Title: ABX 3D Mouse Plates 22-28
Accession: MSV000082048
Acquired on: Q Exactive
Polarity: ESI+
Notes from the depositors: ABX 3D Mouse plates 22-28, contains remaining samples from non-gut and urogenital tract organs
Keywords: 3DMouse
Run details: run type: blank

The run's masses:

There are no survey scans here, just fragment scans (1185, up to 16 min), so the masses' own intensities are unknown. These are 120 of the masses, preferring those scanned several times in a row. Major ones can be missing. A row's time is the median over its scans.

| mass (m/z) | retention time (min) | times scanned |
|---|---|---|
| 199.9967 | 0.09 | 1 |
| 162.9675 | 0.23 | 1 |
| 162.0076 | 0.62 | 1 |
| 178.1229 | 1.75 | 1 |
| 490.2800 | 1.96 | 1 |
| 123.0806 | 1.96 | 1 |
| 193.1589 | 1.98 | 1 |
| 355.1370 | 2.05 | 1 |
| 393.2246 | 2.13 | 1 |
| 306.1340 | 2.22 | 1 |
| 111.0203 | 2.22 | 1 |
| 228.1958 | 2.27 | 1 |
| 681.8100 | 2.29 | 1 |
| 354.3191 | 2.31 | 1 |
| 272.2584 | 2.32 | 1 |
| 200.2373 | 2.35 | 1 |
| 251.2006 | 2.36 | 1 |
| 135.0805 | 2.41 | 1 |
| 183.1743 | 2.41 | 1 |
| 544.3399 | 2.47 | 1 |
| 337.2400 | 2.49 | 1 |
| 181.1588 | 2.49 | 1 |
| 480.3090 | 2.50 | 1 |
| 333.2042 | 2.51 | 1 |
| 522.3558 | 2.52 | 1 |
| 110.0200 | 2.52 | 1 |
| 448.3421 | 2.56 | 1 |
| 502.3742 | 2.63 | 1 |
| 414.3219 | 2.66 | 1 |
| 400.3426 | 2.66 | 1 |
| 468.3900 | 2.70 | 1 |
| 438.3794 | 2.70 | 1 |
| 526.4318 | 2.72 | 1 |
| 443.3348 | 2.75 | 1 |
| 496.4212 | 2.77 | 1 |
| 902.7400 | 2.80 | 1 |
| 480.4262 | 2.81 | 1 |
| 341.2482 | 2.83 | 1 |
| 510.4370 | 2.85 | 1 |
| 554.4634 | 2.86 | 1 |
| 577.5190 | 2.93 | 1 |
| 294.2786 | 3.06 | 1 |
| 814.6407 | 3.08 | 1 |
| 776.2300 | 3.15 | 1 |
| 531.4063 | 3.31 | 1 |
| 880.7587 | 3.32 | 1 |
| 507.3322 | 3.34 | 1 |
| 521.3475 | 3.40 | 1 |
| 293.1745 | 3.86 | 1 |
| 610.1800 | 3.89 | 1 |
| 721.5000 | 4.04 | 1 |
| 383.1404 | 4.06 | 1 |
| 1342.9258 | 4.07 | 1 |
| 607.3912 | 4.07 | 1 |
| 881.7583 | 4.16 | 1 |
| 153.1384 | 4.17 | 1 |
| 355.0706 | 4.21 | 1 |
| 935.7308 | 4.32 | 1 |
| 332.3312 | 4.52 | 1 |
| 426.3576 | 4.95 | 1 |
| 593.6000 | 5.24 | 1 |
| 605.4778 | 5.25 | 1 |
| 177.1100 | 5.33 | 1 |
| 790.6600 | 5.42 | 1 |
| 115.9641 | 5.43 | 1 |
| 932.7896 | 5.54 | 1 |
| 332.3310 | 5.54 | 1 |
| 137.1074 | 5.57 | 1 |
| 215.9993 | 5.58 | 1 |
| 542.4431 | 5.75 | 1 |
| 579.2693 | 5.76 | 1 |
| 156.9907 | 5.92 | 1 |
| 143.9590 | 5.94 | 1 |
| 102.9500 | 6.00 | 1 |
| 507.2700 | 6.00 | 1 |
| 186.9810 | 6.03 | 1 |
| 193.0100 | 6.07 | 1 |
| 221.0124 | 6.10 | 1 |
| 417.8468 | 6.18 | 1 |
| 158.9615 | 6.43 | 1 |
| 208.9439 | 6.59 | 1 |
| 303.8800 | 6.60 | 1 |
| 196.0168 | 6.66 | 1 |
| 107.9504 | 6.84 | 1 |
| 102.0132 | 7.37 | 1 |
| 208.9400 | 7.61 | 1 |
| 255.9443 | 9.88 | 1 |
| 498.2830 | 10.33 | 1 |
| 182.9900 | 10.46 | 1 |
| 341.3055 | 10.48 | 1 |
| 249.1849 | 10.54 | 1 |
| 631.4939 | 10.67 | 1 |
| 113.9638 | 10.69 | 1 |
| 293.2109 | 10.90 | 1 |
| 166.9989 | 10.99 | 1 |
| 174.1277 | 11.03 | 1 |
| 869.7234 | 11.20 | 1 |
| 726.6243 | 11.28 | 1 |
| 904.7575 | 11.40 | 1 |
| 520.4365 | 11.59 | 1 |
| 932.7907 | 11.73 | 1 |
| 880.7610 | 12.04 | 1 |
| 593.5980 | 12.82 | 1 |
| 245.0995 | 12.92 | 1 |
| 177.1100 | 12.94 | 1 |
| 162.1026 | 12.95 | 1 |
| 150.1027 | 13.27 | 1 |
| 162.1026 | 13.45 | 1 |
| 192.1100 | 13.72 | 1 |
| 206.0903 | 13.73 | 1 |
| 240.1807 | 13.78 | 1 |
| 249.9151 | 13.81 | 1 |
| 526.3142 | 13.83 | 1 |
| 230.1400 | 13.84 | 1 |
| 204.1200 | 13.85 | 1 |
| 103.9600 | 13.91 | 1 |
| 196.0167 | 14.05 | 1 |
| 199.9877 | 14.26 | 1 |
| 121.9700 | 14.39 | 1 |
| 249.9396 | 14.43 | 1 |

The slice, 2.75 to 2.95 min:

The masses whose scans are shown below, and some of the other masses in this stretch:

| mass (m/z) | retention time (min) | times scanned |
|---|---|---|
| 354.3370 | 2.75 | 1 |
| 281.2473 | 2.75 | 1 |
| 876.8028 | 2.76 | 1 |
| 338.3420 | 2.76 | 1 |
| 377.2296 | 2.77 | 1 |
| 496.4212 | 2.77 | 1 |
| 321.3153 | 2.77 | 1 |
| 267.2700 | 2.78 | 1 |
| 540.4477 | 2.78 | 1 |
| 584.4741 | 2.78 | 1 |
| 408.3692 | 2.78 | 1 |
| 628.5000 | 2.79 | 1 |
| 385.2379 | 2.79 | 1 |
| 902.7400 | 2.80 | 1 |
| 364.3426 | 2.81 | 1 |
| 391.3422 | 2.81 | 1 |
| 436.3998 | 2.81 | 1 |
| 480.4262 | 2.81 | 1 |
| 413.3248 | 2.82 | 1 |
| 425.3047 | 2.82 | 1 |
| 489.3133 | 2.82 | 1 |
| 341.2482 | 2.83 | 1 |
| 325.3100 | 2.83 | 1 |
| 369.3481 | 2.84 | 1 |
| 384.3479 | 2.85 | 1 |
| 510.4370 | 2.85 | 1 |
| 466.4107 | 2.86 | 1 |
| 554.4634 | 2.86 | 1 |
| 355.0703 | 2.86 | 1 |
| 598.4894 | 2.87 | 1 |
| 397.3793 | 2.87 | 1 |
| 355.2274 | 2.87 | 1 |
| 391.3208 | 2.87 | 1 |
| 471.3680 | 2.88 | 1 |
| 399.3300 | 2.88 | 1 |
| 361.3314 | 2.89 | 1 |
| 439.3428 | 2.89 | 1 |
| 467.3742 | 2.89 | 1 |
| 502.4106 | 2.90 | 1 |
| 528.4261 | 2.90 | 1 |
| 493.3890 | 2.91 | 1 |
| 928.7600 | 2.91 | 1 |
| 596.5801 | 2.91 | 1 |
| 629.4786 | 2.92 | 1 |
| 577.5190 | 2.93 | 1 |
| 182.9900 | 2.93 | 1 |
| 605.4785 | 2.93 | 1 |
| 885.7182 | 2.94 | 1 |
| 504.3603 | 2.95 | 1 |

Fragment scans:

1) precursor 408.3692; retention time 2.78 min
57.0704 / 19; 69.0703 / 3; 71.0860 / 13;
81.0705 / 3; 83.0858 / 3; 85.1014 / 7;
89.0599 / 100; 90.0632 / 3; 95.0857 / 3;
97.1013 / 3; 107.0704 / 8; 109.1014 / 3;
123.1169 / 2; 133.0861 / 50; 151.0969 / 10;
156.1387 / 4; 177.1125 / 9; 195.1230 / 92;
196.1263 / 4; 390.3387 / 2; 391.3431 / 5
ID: [M+NH4]+ of C22H46O5; a weak lead is 2-[2-[2-(2-tetradecoxyethoxy)ethoxy]ethoxy]ethanol, CCCCCCCCCCCCCCOCCOCCOCCOCCO or something close to it.
Peaks: 57.0704 = C4H9+; 71.0860 = C5H11+; 85.1014 = C6H13+; 107.0704 = C4H11O3+; 151.0969 = C6H15O4+; 156.1387 = C9H18NO+; 195.1230 = C8H19O5+; 391.3431 = C22H47O5+
Candidates for C22H46O5 [M+NH4]+, with the chance of each: 2-[2-[2-(2-tetradecoxyethoxy)ethoxy]ethoxy]ethanol, CCCCCCCCCCCCCCOCCOCCOCCOCCO 37%; none of these 63%

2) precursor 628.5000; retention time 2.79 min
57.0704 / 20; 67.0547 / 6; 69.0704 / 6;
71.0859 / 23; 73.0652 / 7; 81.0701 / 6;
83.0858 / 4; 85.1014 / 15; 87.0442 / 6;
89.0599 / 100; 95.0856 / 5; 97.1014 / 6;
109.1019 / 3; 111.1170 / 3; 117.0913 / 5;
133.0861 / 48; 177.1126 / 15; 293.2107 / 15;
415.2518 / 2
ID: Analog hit: Polidocanol | CCCCCCCCCCCCOCCOCCOCCOCCOCCOCCOCCOCCOCCO | [M+NH4]+ | delta +28.0313 | +C2H4. 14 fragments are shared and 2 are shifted. Likely C32H66O10, observed as [M+NH4]+. Probably C2H4 more (chain two carbons longer, or two methyls); the site is not known. The link is tentative.
Peaks: 57.0704 = C4H9+; 69.0704 = C5H9+; 71.0859 = C5H11+; 73.0652 = C4H9O+; 83.0858 = C6H11+; 85.1014 = C6H13+; 87.0442 = C4H7O2+; 89.0599 = C4H9O2+; 97.1014 = C7H13+; 111.1170 = C8H15+; 117.0913 = C6H13O2+; 133.0861 = C6H13O3+; 177.1126 = C8H17O4+

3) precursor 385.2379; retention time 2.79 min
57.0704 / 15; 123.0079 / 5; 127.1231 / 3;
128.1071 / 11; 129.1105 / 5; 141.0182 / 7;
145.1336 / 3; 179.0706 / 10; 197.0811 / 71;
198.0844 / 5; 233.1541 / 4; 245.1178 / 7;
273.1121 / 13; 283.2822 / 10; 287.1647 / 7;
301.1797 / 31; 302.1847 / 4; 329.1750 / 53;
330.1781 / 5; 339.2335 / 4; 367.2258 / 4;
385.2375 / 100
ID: Ion formula C24H33O4+; adduct and structure open.
Peaks: 57.0704 = C4H9+; 141.0182 = C6H5O4+; 179.0706 = C10H11O3+; 197.0811 = C10H13O4+; 233.1541 = C15H21O2+; 245.1178 = C15H17O3+; 273.1121 = C16H17O4+; 287.1647 = C18H23O3+; 301.1797 = C19H25O3+; 329.1750 = C20H25O4+; 339.2335 = C23H31O2+; 367.2258 = C24H31O3+; 385.2375 = C24H33O4+ precursor

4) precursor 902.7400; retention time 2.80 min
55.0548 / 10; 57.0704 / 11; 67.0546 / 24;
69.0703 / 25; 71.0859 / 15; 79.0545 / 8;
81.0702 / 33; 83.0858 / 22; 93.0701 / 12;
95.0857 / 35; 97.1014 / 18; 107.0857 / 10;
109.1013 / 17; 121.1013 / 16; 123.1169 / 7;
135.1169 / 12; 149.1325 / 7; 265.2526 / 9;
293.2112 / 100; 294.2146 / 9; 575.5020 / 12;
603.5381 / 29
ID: Ion formula probably C55H100NO8+.
Peaks: 55.0548 = C4H7+; 57.0704 = C4H9+; 67.0546 = C5H7+; 69.0703 = C5H9+; 71.0859 = C5H11+; 79.0545 = C6H7+; 81.0702 = C6H9+; 83.0858 = C6H11+; 93.0701 = C7H9+; 95.0857 = C7H11+; 97.1014 = C7H13+; 107.0857 = C8H11+; 109.1013 = C8H13+; 121.1013 = C9H13+; 123.1169 = C9H15+; 135.1169 = C10H15+; 149.1325 = C11H17+; 265.2526 = C18H33O+; 293.2112 = C18H29O3+; 575.5020 = C37H67O4+; 603.5381 = C39H71O4+

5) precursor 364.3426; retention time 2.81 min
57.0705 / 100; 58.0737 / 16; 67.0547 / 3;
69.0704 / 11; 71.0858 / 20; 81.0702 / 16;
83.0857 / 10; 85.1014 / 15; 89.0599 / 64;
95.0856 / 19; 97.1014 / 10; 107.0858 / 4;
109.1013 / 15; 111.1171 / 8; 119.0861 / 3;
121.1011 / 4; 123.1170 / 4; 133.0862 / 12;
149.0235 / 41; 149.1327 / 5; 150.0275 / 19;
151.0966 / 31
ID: [M+NH4]+ of C20H42O4; a weak lead is 2-[2-(2-tetradecoxyethoxy)ethoxy]ethanol, CCCCCCCCCCCCCCOCCOCCOCCO or something close to it.
Peaks: 57.0705 = C4H9+; 69.0704 = C5H9+; 71.0858 = C5H11+; 81.0702 = C6H9+; 83.0857 = C6H11+; 85.1014 = C6H13+; 95.0856 = C7H11+; 97.1014 = C7H13+; 107.0858 = C8H11+; 109.1013 = C8H13+; 111.1171 = C8H15+; 149.1327 = C11H17+; 151.0966 = C6H15O4+

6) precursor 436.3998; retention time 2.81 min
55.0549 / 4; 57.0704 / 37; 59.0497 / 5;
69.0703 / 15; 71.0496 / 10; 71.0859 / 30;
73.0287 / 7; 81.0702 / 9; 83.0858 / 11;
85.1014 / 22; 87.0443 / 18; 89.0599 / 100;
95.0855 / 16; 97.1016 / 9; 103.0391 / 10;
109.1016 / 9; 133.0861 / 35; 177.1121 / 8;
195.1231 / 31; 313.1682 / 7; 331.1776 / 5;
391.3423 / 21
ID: Likely formula C24H50O5 ([M+NH4]+, ion C24H54NO5+).
Peaks: 55.0549 = C4H7+; 57.0704 = C4H9+; 59.0497 = C3H7O+; 69.0703 = C5H9+; 71.0496 = C4H7O+; 71.0859 = C5H11+; 73.0287 = C3H5O2+; 81.0702 = C6H9+; 83.0858 = C6H11+; 85.1014 = C6H13+; 87.0443 = C4H7O2+; 95.0855 = C7H11+; 97.1016 = C7H13+; 103.0391 = C4H7O3+; 109.1016 = C8H13+; 195.1231 = C8H19O5+; 391.3423 = C22H47O5+
Candidates for C24H50O5 [M+NH4]+, with the chance of each: 2-[2-[2-(2-hexadecoxyethoxy)ethoxy]ethoxy]ethanol, CCCCCCCCCCCCCCCCOCCOCCOCCOCCO 49%; none of these 51%

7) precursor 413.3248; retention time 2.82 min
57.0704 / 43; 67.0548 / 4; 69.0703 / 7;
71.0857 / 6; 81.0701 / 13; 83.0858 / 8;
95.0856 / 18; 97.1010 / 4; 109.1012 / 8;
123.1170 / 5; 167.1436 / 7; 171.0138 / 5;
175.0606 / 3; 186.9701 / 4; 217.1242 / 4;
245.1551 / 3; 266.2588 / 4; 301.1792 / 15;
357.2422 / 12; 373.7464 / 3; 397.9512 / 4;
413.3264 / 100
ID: Elutes with scan 1, and together they fit one molecule, C22H46O5, as [M+NH4]+ there and [M+Na]+ here. [M+Na]+ of C22H46O5; a weak lead is 2-[2-[2-(2-tetradecoxyethoxy)ethoxy]ethoxy]ethanol, CCCCCCCCCCCCCCOCCOCCOCCOCCO or something close to it. Another ion of the same compound would help confirm this.
Peaks: 57.0704 = C4H9+; 67.0548 = C5H7+; 69.0703 = C5H9+; 71.0857 = C5H11+; 81.0701 = C6H9+; 83.0858 = C6H11+; 95.0856 = C7H11+; 97.1010 = C7H13+; 109.1012 = C8H13+; 123.1170 = C9H15+; 167.1436 = C11H19O+; 413.3264 = C22H46NaO5+ precursor

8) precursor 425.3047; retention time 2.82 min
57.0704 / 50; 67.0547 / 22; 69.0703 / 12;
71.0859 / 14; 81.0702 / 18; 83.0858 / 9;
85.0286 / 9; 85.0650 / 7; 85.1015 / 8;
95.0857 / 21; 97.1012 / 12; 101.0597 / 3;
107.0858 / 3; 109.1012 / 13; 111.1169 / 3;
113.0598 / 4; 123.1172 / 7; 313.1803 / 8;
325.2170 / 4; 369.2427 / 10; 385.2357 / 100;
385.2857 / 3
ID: Precursor loses C4H8 to 369.2427. Small ions: 123.1172 C9H15+, 109.1012 C8H13+, 97.1012 C7H13+, 95.0857 C7H11+, 85.1015 C6H13+, 85.0650 C5H9O+, 85.0286 C4H5O2+, 83.0858 C6H11+, 81.0702 C6H9+, 71.0859 C5H11+, 69.0703 C5H9+, 67.0547 C5H7+, 57.0704 C4H9+. Formula: undetermined. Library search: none.

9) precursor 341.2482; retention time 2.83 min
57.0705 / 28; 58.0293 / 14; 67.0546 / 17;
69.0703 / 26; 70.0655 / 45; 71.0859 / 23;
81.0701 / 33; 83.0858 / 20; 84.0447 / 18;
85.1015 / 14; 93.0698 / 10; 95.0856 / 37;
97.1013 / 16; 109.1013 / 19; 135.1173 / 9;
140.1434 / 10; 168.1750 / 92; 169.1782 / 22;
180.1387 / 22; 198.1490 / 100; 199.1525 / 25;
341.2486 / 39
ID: Small ions: 168.1750 C11H22N+, 140.1434 C9H18N+, 135.1173 C10H15+, 109.1013 C8H13+, 97.1013 C7H13+, 95.0856 C7H11+, 93.0698 C7H9+, 85.1015 C6H13+, 84.0447 C4H6NO+, 83.0858 C6H11+, 81.0701 C6H9+, 71.0859 C5H11+, 70.0655 C4H8N+, 69.0703 C5H9+, 67.0546 C5H7+, 58.0293 C2H4NO+, 57.0705 C4H9+. Formula: undetermined. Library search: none.

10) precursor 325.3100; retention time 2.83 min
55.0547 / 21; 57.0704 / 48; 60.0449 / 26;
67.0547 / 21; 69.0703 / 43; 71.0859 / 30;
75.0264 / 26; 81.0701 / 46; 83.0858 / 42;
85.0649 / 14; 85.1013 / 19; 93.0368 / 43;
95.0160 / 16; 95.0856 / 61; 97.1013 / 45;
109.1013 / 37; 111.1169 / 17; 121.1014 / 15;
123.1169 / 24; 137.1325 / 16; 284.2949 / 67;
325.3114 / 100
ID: Ion formula C21H41O2+; adduct and structure open.
Peaks: 55.0547 = C4H7+; 57.0704 = C4H9+; 67.0547 = C5H7+; 69.0703 = C5H9+; 71.0859 = C5H11+; 81.0701 = C6H9+; 83.0858 = C6H11+; 85.0649 = C5H9O+; 85.1013 = C6H13+; 95.0856 = C7H11+; 97.1013 = C7H13+; 109.1013 = C8H13+; 111.1169 = C8H15+; 121.1014 = C9H13+; 123.1169 = C9H15+; 137.1325 = C10H17+; 325.3114 = C21H41O2+ precursor

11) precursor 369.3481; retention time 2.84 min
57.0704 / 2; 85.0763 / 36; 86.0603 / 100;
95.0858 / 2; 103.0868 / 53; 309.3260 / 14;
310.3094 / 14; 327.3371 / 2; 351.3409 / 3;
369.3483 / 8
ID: Likely formula C22H44N2O2 ([M+H]+, ion C22H45N2O2+).
Peaks: 85.0763 = C4H9N2+; 86.0603 = C4H8NO+; 103.0868 = C4H11N2O+; 309.3260 = C20H41N2+; 369.3483 = C22H45N2O2+ precursor
Candidates for C22H44N2O2 [M+H]+, with the chance of each: CCCCCCCCCCCCCCCCCC(=O)NCCNC(C)=O (in silico) 17%; none of these 83%

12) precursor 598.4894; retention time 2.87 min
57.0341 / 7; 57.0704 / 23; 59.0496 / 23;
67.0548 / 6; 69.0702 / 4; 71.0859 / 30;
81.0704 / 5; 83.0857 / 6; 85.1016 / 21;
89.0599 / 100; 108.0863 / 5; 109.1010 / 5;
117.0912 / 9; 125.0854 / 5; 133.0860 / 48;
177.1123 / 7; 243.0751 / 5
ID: [M+NH4]+ of C31H64O9; a weak lead is CCCCCCCCCCCCCCCOCCOCCOCCOCCOCCOCCOCCOCCO or something close to it.
Peaks: 57.0341 = C3H5O+; 57.0704 = C4H9+; 59.0496 = C3H7O+; 67.0548 = C5H7+; 71.0859 = C5H11+; 81.0704 = C6H9+; 83.0857 = C6H11+; 85.1016 = C6H13+; 109.1010 = C8H13+; 117.0912 = C6H13O2+

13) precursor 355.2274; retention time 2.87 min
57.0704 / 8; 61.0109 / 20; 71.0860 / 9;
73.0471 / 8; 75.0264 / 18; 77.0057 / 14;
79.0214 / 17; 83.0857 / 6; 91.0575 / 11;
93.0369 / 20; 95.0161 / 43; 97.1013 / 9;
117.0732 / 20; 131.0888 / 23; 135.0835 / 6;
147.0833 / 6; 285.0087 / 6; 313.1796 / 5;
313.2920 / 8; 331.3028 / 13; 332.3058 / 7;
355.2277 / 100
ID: Precursor loses C3H6 to 313.1796. Small ions: 97.1013 C7H13+, 83.0857 C6H11+, 71.0860 C5H11+, 57.0704 C4H9+. Formula: undetermined. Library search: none.

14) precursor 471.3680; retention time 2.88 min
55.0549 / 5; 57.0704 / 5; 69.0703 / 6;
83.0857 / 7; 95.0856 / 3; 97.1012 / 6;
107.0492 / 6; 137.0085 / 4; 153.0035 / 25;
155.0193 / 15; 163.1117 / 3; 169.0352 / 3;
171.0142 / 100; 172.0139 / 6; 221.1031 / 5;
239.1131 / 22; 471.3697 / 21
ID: Ion formula probably C25H52NaO6+. Another ion of the same compound would help confirm this. Some main peaks are unassigned, so the spectrum may be mixed.

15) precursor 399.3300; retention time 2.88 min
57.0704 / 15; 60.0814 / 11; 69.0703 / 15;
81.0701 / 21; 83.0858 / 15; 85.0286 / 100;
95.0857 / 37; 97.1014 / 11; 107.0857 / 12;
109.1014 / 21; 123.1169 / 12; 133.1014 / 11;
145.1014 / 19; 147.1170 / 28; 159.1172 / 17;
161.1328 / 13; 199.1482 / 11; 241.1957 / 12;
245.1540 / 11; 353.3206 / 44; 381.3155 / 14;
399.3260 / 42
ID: Small ions: 161.1328 C12H17+, 159.1172 C12H15+, 147.1170 C11H15+, 145.1014 C11H13+, 133.1014 C10H13+, 123.1169 C9H15+, 109.1014 C8H13+, 107.0857 C8H11+, 97.1014 C7H13+, 95.0857 C7H11+, 85.0286 C4H5O2+, 83.0858 C6H11+, 81.0701 C6H9+, 69.0703 C5H9+, 60.0814 C3H10N+, 57.0704 C4H9+. Formula: undetermined. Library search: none.

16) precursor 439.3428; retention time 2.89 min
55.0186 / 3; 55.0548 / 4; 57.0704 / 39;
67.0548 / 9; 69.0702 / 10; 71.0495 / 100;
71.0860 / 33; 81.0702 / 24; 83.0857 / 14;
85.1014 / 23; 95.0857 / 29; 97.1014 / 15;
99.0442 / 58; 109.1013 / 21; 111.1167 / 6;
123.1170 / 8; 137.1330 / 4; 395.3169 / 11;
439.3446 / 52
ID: Ion formula C26H47O5+; adduct and structure open.
Peaks: 55.0548 = C4H7+; 57.0704 = C4H9+; 67.0548 = C5H7+; 69.0702 = C5H9+; 71.0495 = C4H7O+; 71.0860 = C5H11+; 81.0702 = C6H9+; 83.0857 = C6H11+; 85.1014 = C6H13+; 95.0857 = C7H11+; 97.1014 = C7H13+; 99.0442 = C5H7O2+; 109.1013 = C8H13+; 111.1167 = C8H15+; 123.1170 = C9H15+; 395.3169 = C24H43O4+; 439.3446 = C26H47O5+ precursor

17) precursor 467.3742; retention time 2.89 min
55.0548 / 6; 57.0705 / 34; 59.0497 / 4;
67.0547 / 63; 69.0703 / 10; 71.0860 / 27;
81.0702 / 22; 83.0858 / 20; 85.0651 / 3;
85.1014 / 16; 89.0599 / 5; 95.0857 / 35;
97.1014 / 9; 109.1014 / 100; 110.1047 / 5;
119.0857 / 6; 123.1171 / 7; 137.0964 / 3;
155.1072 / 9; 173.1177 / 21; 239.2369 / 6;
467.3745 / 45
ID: Ion formula probably C28H51O5+.
Peaks: 55.0548 = C4H7+; 57.0705 = C4H9+; 59.0497 = C3H7O+; 67.0547 = C5H7+; 69.0703 = C5H9+; 71.0860 = C5H11+; 81.0702 = C6H9+; 83.0858 = C6H11+; 85.1014 = C6H13+; 95.0857 = C7H11+; 97.1014 = C7H13+; 109.1014 = C8H13+; 119.0857 = C9H11+; 123.1171 = C9H15+; 155.1072 = C9H15O2+; 173.1177 = C9H17O3+; 239.2369 = C16H31O+; 467.3745 = C28H51O5+ precursor

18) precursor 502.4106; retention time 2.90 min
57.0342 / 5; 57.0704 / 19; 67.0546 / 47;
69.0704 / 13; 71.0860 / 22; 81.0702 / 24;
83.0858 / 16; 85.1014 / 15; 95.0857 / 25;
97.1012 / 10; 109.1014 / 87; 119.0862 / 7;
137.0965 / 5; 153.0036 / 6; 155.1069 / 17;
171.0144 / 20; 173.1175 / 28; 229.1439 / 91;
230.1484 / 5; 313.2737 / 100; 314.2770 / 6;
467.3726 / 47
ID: Ion formula probably C28H56NO6+.
Peaks: 57.0342 = C3H5O+; 57.0704 = C4H9+; 67.0546 = C5H7+; 69.0704 = C5H9+; 71.0860 = C5H11+; 81.0702 = C6H9+; 83.0858 = C6H11+; 85.1014 = C6H13+; 95.0857 = C7H11+; 97.1012 = C7H13+; 109.1014 = C8H13+; 119.0862 = C9H11+; 137.0965 = C9H13O+; 155.1069 = C9H15O2+; 173.1175 = C9H17O3+; 229.1439 = C12H21O4+; 313.2737 = C19H37O3+; 467.3726 = C28H51O5+

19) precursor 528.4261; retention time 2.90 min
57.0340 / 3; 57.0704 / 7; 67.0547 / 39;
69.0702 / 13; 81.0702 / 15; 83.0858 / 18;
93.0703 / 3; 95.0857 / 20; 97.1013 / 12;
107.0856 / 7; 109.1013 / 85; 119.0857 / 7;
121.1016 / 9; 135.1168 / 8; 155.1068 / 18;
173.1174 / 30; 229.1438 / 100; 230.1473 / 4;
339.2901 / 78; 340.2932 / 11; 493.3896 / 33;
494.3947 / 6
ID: Likely formula C30H54O6 ([M+NH4]+, ion C30H58NO6+). Likely class: Glycerolipids.
Peaks: 57.0704 = C4H9+; 67.0547 = C5H7+; 69.0702 = C5H9+; 81.0702 = C6H9+; 83.0858 = C6H11+; 95.0857 = C7H11+; 97.1013 = C7H13+; 107.0856 = C8H11+; 109.1013 = C8H13+; 119.0857 = C9H11+; 121.1016 = C9H13+; 135.1168 = C10H15+; 155.1068 = C9H15O2+; 173.1174 = C9H17O3+; 229.1438 = C12H21O4+; 339.2901 = C21H39O3+; 493.3896 = C30H53O5+

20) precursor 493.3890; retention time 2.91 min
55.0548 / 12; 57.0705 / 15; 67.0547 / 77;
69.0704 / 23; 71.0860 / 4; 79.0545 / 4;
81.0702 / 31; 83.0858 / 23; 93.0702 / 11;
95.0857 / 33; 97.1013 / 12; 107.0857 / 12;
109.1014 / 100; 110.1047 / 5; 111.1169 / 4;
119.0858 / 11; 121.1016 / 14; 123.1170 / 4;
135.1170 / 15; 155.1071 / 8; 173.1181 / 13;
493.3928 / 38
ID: Comes out with scan 19, and the two masses fit one molecule, C30H54O6, as [M+NH4]+ there and [M+H-H2O]+ here. That would make the ion C30H53O5+.
Peaks: 55.0548 = C4H7+; 57.0705 = C4H9+; 67.0547 = C5H7+; 69.0704 = C5H9+; 71.0860 = C5H11+; 79.0545 = C6H7+; 81.0702 = C6H9+; 83.0858 = C6H11+; 93.0702 = C7H9+; 95.0857 = C7H11+; 97.1013 = C7H13+; 107.0857 = C8H11+; 109.1014 = C8H13+; 111.1169 = C8H15+; 119.0858 = C9H11+; 121.1016 = C9H13+; 123.1170 = C9H15+; 135.1170 = C10H15+; 155.1071 = C9H15O2+; 173.1181 = C9H17O3+; 493.3928 = C30H53O5+ precursor

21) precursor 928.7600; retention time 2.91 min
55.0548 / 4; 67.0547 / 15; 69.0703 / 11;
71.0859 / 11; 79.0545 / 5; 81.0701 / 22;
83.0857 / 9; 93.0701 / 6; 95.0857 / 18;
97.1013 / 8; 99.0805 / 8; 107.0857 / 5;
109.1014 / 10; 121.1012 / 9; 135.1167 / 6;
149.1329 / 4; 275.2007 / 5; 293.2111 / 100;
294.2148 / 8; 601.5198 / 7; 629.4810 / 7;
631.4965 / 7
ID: Ion formula probably C57H102NO8+.
Peaks: 55.0548 = C4H7+; 67.0547 = C5H7+; 69.0703 = C5H9+; 71.0859 = C5H11+; 79.0545 = C6H7+; 81.0701 = C6H9+; 83.0857 = C6H11+; 93.0701 = C7H9+; 95.0857 = C7H11+; 97.1013 = C7H13+; 99.0805 = C6H11O+; 107.0857 = C8H11+; 109.1014 = C8H13+; 121.1012 = C9H13+; 135.1167 = C10H15+; 275.2007 = C18H27O2+; 293.2111 = C18H29O3+; 601.5198 = C39H69O4+; 629.4810 = C39H65O6+; 631.4965 = C39H67O6+

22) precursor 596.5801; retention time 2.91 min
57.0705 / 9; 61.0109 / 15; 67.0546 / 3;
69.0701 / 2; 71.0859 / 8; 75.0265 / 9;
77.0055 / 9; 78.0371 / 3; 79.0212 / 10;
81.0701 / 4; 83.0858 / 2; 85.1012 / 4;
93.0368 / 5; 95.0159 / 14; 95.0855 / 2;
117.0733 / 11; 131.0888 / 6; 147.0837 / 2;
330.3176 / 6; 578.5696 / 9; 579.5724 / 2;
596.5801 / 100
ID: Precursor loses H2O to 578.5696. Small ions: 95.0855 C7H11+, 85.1012 C6H13+, 83.0858 C6H11+, 81.0701 C6H9+, 71.0859 C5H11+, 69.0701 C5H9+, 67.0546 C5H7+, 57.0705 C4H9+. Formula: undetermined. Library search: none.

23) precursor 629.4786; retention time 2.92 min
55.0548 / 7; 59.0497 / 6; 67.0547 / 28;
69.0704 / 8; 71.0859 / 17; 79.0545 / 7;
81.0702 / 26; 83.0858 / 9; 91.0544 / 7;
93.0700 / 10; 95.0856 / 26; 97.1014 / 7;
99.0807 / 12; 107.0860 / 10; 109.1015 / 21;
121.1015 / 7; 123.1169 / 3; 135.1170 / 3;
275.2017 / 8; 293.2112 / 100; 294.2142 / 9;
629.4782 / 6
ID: Formula candidates: C39H65O6+ 0.82. If right, neutral C39H64O6, [M+H]+. Assuming C39H65O6+: assigned product ions: 293.2112 C18H29O3+, 275.2017 C18H27O2+, 121.1015 C9H13+, 109.1015 C8H13+, 107.0860 C8H11+, 99.0807 C6H11O+, 97.1014 C7H13+, 95.0856 C7H11+, 93.0700 C7H9+, 91.0544 C7H7+, 83.0858 C6H11+, 81.0702 C6H9+, 79.0545 C6H7+, 71.0859 C5H11+, 69.0704 C5H9+, 67.0547 C5H7+, 59.0497 C3H7O+, 55.0548 C4H7+. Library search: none. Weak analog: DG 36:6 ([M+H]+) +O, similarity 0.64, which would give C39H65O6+.

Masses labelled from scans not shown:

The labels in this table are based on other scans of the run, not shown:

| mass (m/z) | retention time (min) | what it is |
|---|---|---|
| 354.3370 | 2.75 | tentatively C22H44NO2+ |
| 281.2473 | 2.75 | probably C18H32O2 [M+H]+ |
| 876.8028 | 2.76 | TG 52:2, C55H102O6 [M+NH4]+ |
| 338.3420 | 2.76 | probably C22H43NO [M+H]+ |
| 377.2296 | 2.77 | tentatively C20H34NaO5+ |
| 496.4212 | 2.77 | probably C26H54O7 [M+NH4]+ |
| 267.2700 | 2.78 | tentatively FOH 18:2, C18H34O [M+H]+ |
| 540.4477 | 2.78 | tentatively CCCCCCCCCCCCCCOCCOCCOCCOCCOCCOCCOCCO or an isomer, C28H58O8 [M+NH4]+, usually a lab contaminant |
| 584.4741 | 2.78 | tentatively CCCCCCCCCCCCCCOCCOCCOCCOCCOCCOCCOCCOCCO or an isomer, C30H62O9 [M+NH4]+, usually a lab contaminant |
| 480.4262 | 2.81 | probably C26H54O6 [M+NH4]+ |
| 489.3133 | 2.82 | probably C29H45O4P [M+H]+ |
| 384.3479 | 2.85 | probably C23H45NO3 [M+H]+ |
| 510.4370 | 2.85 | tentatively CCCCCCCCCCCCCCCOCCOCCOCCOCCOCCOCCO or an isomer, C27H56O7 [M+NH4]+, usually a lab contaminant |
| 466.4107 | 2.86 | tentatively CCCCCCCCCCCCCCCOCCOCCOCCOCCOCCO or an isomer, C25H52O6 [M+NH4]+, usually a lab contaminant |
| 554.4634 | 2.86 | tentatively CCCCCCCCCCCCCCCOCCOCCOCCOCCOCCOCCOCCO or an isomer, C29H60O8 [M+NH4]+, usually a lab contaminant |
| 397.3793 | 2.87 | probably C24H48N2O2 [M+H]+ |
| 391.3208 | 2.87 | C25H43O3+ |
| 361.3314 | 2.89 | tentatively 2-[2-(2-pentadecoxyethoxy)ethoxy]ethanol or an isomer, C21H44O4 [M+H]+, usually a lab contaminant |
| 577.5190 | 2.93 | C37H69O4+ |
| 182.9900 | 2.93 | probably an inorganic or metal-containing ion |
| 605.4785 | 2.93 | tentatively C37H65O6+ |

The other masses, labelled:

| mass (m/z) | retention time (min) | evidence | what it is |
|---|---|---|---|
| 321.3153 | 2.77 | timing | probably [M+H-NH3]+ of the molecule that gives 338.3420 (C22H43NO) |
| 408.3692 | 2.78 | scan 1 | tentatively 2-[2-[2-(2-tetradecoxyethoxy)ethoxy]ethoxy]ethanol or an isomer, C22H46O5 [M+NH4]+, usually a lab contaminant |
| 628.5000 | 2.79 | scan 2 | probably C32H66O10 [M+NH4]+ |
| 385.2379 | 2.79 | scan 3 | C24H33O4+ |
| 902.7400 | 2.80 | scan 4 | tentatively C55H100NO8+ |
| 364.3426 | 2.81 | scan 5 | tentatively 2-[2-(2-tetradecoxyethoxy)ethoxy]ethanol or an isomer, C20H42O4 [M+NH4]+, usually a lab contaminant |
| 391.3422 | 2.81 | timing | probably [M+H]+ of the molecule that gives 408.3692 (C22H46O5), usually a lab contaminant |
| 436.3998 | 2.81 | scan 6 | probably C24H50O5 [M+NH4]+ |
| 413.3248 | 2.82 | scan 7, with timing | probably [M+Na]+ of the molecule that gives 408.3692 (C22H46O5), usually a lab contaminant |
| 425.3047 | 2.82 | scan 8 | no label |
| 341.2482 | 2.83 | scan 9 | no label |
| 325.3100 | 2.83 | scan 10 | C21H41O2+ |
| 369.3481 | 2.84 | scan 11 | probably C22H44N2O2 [M+H]+ |
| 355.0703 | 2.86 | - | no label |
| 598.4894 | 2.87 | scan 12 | tentatively CCCCCCCCCCCCCCCOCCOCCOCCOCCOCCOCCOCCOCCO or an isomer, C31H64O9 [M+NH4]+, usually a lab contaminant |
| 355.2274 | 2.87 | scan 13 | no label |
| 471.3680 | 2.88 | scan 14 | tentatively C25H52NaO6+ (the spectrum may be mixed) |
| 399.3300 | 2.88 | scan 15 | no label |
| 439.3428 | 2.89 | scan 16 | C26H47O5+ |
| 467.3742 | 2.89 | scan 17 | tentatively C28H51O5+ |
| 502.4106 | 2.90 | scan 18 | tentatively C28H56NO6+ |
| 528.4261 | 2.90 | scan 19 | probably C30H54O6 [M+NH4]+ |
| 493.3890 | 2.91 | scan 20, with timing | probably [M+H-H2O]+ of the molecule that gives 528.4261 (C30H54O6) |
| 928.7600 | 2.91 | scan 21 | tentatively C57H102NO8+ |
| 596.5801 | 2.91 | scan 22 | no label |
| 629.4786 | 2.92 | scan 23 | no label |
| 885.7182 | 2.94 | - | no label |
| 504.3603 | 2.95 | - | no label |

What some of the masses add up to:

- At 2.76 min, 2 masses probably come from one molecule, C22H43NO: 338.3420 [M+H]+ and 321.3153 [M+H-NH3]+.
- At 2.78 min, 3 masses probably come from one molecule, tentatively 2-[2-[2-(2-tetradecoxyethoxy)ethoxy]ethoxy]ethanol or an isomer (C22H46O5), usually a lab contaminant: 408.3692 [M+NH4]+, 391.3422 [M+H]+ and 413.3248 [M+Na]+.
- At 2.90 min, 2 masses probably come from one molecule, C30H54O6: 528.4261 [M+NH4]+ and 493.3890 [M+H-H2O]+.